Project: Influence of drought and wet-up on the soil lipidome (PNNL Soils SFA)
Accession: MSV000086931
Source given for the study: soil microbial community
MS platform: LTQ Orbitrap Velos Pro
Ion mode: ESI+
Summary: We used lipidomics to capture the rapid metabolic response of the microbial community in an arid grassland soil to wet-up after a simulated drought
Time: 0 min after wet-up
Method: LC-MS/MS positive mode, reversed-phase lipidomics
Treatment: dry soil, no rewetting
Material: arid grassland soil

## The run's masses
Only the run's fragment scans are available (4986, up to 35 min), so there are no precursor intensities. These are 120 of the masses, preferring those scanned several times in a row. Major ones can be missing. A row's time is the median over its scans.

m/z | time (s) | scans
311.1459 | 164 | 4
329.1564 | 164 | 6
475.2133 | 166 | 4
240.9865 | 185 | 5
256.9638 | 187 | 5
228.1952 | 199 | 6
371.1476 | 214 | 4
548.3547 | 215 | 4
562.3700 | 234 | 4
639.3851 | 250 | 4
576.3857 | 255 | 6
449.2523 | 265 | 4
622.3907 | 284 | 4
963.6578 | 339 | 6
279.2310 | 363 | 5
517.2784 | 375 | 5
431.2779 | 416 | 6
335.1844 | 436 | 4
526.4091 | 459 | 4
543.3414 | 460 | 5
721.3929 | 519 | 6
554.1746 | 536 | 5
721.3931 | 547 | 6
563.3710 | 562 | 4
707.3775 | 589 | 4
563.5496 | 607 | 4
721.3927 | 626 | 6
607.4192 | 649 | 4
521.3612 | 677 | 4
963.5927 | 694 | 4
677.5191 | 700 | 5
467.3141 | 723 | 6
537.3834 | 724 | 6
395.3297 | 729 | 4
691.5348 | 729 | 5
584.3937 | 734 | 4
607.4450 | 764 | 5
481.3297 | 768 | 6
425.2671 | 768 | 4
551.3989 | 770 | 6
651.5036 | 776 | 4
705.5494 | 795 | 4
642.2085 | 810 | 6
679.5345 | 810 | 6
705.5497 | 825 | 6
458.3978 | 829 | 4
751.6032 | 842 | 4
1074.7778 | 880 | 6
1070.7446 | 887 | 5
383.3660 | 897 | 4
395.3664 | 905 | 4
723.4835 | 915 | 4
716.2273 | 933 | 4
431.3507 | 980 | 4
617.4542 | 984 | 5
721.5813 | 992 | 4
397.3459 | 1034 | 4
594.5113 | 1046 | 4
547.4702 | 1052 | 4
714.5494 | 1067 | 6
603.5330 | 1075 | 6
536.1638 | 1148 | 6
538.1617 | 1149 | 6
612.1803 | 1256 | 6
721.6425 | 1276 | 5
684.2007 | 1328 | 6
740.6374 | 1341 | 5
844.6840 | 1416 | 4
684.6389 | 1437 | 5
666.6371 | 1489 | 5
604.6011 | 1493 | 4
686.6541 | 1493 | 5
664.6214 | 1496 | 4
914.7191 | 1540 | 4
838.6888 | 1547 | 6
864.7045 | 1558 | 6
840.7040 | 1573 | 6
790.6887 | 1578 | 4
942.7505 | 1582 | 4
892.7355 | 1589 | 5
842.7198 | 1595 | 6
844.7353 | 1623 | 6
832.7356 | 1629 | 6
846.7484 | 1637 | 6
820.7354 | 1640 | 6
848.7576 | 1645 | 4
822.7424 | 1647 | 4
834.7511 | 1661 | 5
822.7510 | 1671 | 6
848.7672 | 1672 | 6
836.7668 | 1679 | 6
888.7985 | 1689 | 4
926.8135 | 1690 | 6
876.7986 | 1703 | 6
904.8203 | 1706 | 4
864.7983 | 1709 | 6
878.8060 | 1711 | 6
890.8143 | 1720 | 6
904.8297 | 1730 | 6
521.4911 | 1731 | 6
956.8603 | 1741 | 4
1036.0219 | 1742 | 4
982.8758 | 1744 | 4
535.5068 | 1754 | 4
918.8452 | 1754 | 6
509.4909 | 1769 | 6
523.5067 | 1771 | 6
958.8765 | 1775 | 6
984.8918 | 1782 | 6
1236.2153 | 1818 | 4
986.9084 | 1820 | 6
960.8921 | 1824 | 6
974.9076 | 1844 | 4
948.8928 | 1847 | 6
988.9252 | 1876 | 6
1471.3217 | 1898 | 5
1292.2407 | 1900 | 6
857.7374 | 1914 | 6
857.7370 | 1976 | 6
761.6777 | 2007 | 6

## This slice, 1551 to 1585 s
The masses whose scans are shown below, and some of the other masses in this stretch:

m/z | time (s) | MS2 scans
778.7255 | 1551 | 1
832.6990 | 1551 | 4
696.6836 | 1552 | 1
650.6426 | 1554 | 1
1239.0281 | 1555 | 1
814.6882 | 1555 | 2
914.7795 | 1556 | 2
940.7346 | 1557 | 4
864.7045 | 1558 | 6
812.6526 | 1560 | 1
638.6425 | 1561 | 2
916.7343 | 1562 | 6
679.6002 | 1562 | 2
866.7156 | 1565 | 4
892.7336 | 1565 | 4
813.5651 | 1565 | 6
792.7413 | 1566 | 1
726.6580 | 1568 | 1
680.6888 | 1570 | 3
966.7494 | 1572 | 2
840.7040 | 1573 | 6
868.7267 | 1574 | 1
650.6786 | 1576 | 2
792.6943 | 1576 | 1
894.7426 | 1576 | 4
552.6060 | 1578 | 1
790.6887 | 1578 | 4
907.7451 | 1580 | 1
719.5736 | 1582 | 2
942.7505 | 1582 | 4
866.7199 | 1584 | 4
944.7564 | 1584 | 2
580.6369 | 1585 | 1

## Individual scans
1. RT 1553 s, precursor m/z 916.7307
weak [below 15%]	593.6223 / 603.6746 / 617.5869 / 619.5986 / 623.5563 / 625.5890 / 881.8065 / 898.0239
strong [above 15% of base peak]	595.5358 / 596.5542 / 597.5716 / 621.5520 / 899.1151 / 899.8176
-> Tentative composition C59H96NO6+. The selected precursor is its M+2 isotope peak.

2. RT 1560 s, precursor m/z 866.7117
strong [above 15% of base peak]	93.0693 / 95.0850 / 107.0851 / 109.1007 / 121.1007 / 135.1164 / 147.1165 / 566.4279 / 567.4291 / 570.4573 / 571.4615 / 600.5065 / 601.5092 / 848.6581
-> Tentative composition C55H94NO6+. The selected precursor is its M+2 isotope peak.

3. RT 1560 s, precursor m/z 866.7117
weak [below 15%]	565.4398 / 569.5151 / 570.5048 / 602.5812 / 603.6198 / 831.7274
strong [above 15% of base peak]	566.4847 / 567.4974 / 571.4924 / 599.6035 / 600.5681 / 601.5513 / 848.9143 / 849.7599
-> Tentative composition C55H94NO6+. The selected precursor is its M+2 isotope peak.

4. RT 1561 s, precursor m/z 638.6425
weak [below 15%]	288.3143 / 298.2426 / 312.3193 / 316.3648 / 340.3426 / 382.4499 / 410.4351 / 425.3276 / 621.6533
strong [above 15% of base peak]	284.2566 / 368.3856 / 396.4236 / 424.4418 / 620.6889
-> Tentative composition C41H84NO3+. Much of the strong signal is not assigned to this ion.

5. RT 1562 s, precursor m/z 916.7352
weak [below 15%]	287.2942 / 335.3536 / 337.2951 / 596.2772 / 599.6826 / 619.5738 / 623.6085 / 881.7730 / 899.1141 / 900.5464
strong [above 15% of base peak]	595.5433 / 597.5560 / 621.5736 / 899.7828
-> Tentative composition C59H98NO6+.

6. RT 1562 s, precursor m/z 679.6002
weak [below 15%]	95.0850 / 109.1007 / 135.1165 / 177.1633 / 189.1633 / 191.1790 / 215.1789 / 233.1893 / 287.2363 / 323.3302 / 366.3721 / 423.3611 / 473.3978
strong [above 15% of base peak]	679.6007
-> [M+H]+ of C46H78O3; a weak lead is CCCCCCCCCCCCCCCC(=O)OC1CCC2(C)C(CCC3(C)C2C(=O)C=C2C4C(C)C(C)CCC4(C)CCC23C)C1(C)C or something close to it.
Peak assignments:
- 95.0850 = C7H11+
- 109.1007 = C8H13+
- 135.1165 = C10H15+
- 177.1633 = C13H21+
- 189.1633 = C14H21+
- 191.1790 = C14H23+
- 215.1789 = C16H23+
- 233.1893 = C16H25O+
- 287.2363 = C20H31O+
- 323.3302 = C22H43O+
- 423.3611 = C30H47O+
- 473.3978 = C31H53O3+
- 679.6007 = C46H79O3+ (precursor)

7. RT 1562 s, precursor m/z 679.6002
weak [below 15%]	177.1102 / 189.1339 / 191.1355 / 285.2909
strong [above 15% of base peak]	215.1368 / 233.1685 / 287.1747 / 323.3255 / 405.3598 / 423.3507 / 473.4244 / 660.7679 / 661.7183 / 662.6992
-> Tentative composition C46H79O3+. This scan alone may not settle the call.

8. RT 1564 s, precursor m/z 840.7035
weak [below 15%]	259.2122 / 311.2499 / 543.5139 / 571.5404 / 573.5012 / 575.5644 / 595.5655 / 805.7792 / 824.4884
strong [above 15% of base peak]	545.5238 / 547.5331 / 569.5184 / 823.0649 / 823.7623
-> Tentative composition C53H94NO6+. This scan alone may not settle the call.

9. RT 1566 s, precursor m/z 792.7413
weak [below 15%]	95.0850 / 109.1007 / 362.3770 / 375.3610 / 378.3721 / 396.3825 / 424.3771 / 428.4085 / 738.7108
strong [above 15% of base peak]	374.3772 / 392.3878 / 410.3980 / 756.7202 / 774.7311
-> Tentatively the lipid Cer 50:2;O4 (C50H97NO5, [M+H]+).
Peak assignments:
- 95.0850 = C7H11+
- 109.1007 = C8H13+
- 362.3770 = C25H48N+
- 374.3772 = C26H48N+
- 375.3610 = C26H47O+
- 378.3721 = C25H48NO+
- 392.3878 = C26H50NO+
- 396.3825 = C25H50NO2+
- 410.3980 = C26H52NO2+
- 424.3771 = C26H50NO3+
- 428.4085 = C26H54NO3+
- 738.7108 = C50H92NO2+
- 756.7202 = C50H94NO3+
- 774.7311 = C50H96NO4+

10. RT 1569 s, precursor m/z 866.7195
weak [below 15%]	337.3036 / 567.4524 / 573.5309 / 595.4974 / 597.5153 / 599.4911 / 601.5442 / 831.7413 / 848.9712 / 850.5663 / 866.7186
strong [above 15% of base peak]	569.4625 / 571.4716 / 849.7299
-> The ion is C55H96NO6+. Much of the strong signal is not assigned to this ion.

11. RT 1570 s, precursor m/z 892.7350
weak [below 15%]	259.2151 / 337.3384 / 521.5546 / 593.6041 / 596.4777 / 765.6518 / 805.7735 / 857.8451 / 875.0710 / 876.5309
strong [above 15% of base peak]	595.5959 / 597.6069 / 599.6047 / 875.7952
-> Tentative composition C57H98NO6+. Much of the strong signal is not assigned to this ion.

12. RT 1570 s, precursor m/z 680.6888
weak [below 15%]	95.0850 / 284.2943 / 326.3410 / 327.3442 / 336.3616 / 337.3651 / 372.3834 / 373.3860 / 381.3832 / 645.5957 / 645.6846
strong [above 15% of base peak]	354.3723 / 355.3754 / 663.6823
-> The ion is C44H90NO3+.

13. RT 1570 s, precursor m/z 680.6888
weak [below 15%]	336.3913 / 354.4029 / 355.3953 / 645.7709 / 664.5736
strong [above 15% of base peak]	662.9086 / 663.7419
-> Likely inorganic or metal-containing ion.

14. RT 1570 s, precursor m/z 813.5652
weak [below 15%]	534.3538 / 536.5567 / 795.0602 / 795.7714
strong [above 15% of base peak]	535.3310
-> C53H73N4O3+; most likely C53H72N4O3 as [M+H]+. No structure assigned. This scan alone may not settle the call.
Ranked candidates for C53H72N4O3 [M+H]+:
- C=CC1=C(C)C2=NC1=CC1=NC(=CC3=C(C)C4=C(O)CC(=C5NC(=C2)C(C)C5CCC(=O)OCC=C(C)CCCC(C)CCCC(C)CCCC(C)C)C4=N3)C(CC)=C1C (0.33)
- something else (0.67)
Peak assignments:
- 534.3538 = C32H46N4O3+•
- 535.3310 = C36H43N2O2+

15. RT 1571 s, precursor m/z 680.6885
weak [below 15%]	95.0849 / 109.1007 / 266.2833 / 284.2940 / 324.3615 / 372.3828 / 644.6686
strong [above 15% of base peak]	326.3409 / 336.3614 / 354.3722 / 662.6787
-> Probably Cer 44:0;O2, C44H89NO3, as [M+H]+.
Peak assignments:
- 326.3409 = C21H44NO+
- 336.3614 = C23H46N+
- 354.3722 = C23H48NO+
- 372.3828 = C23H50NO2+
- 644.6686 = C44H86NO+
- 662.6787 = C44H88NO2+

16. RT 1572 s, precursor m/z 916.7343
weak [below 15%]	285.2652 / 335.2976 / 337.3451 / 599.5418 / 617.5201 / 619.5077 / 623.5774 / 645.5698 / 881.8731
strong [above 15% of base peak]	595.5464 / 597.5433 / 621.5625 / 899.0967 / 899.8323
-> Tentative composition C59H98NO6+.

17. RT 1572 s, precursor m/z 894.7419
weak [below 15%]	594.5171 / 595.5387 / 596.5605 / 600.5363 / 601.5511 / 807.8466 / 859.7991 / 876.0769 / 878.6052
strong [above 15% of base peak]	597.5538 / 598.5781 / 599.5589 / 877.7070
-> Tentative composition C57H98NO6+. The selected precursor is its M+2 isotope peak.

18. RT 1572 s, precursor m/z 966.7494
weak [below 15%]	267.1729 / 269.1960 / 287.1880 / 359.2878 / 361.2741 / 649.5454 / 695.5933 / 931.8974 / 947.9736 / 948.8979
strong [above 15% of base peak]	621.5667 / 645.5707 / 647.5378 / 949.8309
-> Tentative composition C63H100NO6+. This scan alone may not settle the call.

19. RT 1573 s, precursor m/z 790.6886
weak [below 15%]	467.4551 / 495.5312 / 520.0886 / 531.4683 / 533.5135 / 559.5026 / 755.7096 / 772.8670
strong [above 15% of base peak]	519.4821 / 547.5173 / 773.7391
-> The ion is C49H92NO6+. This scan alone may not settle the call.

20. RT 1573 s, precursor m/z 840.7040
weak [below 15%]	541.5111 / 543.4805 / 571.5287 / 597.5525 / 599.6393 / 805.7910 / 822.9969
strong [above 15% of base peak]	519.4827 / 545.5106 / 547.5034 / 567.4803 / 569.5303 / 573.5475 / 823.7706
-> Tentative composition C53H94NO6+.

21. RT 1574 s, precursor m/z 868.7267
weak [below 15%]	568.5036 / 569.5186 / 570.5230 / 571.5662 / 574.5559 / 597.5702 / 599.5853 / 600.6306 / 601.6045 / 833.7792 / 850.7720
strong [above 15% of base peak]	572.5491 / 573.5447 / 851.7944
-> The ion is C55H96NO6+. The selected precursor is its M+2 isotope peak.

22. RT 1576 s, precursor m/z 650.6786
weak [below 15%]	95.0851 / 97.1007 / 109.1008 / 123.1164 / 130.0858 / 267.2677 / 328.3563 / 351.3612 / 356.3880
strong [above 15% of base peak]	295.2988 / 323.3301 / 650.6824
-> Tentative composition C43H88NO2+.
Peak assignments:
- 295.2988 = C20H39O+
- 323.3301 = C22H43O+
- 328.3563 = C21H46NO+
- 351.3612 = C24H47O+
- 650.6824 = C43H88NO2+ (precursor)

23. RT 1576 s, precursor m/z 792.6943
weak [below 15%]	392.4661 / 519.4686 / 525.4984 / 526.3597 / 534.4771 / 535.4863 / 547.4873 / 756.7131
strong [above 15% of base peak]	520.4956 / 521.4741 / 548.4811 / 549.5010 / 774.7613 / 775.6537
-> Tentative composition C49H92NO6+. The selected precursor is its M+2 isotope peak.

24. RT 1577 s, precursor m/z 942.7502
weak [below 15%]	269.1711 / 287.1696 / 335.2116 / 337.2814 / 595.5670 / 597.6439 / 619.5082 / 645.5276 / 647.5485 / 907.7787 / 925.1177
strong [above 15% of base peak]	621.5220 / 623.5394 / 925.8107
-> Tentative composition C61H100NO6+.
Peak assignments:
- 619.5082 = C42H67O3+
- 621.5220 = C42H69O3+
- 623.5394 = C42H71O3+
- 647.5485 = C40H73NO5+•

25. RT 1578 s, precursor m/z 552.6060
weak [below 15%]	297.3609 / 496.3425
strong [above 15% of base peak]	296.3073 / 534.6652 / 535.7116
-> Tentative composition C37H78NO+. This scan alone may not settle the call.

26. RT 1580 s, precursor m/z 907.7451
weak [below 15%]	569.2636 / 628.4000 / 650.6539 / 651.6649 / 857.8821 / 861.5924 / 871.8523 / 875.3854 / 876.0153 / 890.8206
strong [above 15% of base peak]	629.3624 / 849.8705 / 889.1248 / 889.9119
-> The ion is C57H99N2O6+. This ion alone may not settle the call. Much of the strong signal is not assigned to this ion.

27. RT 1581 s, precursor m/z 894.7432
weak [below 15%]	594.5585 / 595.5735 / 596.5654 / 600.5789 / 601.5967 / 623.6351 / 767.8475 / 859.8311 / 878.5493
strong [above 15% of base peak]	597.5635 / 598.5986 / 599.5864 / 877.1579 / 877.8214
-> Tentative composition C57H98NO6+. The selected precursor is its M+2 isotope peak.

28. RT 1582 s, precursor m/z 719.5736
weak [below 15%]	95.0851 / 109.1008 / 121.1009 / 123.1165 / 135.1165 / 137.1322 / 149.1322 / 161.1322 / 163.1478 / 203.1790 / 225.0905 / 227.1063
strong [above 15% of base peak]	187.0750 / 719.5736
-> C51H75O2+; most likely C51H74O2 as [M+H]+. No structure assigned. Class: Prenol lipids.
Ranked candidates for C51H74O2 [M+H]+:
- CC(C)=CCCC(C)=CCCC(C)=CCCC(C)=CCCC(C)=CCCC(C)=CCCC(C)=CCCC(C)CCC1=C(C)C(=O)c2ccccc2C1=O (0.29)
- something else (0.71)
Peak assignments:
- 95.0851 = C7H11+
- 109.1008 = C8H13+
- 121.1009 = C9H13+
- 123.1165 = C9H15+
- 135.1165 = C10H15+
- 137.1322 = C10H17+
- 149.1322 = C11H17+
- 161.1322 = C12H17+
- 163.1478 = C12H19+
- 187.0750 = C12H11O2+
- 203.1790 = C15H23+
- 225.0905 = C15H13O2+
- 227.1063 = C15H15O2+
- 719.5736 = C51H75O2+ (precursor)

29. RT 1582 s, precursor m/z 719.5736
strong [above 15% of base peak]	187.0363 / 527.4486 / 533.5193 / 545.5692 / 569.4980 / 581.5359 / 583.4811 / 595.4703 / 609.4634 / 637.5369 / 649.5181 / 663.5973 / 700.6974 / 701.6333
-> The ion is C51H75O2+. This scan alone may not settle the call.

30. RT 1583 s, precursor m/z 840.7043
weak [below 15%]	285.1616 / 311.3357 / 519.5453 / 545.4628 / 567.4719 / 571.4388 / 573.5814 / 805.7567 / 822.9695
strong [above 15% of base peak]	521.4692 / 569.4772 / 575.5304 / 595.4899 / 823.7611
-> C53H94NO6+; most likely C53H90O6 as [M+NH4]+. No structure assigned.
Peak assignments:
- 285.1616 = C22H21+
- 521.4692 = C37H61O+
- 569.4772 = C34H65O6+
- 595.4899 = C36H67O6+

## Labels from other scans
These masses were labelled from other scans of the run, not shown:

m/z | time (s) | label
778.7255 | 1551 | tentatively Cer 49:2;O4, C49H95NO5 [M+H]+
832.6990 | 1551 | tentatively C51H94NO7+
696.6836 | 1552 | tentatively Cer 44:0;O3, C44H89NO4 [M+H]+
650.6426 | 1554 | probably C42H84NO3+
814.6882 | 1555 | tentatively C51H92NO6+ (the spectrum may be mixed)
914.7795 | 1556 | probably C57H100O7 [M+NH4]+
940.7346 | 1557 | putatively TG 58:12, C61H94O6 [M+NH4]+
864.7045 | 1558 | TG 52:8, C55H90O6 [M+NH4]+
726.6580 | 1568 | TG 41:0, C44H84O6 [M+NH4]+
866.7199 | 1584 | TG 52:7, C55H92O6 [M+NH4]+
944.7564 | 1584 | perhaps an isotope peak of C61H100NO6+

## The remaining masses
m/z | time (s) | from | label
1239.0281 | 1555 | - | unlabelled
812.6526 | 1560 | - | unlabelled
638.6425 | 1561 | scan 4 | tentatively C41H84NO3+ (the spectrum may be mixed)
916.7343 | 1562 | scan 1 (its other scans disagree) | perhaps an isotope peak of C59H96NO6+
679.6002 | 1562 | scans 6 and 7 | tentatively CCCCCCCCCCCCCCCC(=O)OC1CCC2(C)C(CCC3(C)C2C(=O)C=C2C4C(C)C(C)CCC4(C)CCC23C)C1(C)C or an isomer, C46H78O3 [M+H]+
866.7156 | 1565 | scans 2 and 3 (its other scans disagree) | perhaps an isotope peak of C55H94NO6+
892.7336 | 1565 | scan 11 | tentatively C57H98NO6+ (the spectrum may be mixed)
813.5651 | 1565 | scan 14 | probably C53H72N4O3 [M+H]+
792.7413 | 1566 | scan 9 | tentatively Cer 50:2;O4, C50H97NO5 [M+H]+
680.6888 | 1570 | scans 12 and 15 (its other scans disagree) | likely Cer 44:0;O2, C44H89NO3 [M+H]+
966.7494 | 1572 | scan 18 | tentatively C63H100NO6+
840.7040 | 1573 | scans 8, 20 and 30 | probably C53H90O6 [M+NH4]+
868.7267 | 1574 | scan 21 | perhaps an isotope peak of C55H96NO6+
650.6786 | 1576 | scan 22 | tentatively C43H88NO2+
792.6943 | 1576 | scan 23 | perhaps an isotope peak of C49H92NO6+
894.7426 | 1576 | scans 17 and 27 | perhaps an isotope peak of C57H98NO6+
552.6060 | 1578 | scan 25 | tentatively C37H78NO+
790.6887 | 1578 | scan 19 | probably C49H92NO6+
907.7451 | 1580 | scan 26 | probably C57H99N2O6+ (the spectrum may be mixed)
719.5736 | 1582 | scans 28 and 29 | probably C51H74O2 [M+H]+
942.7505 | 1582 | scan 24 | tentatively C61H100NO6+
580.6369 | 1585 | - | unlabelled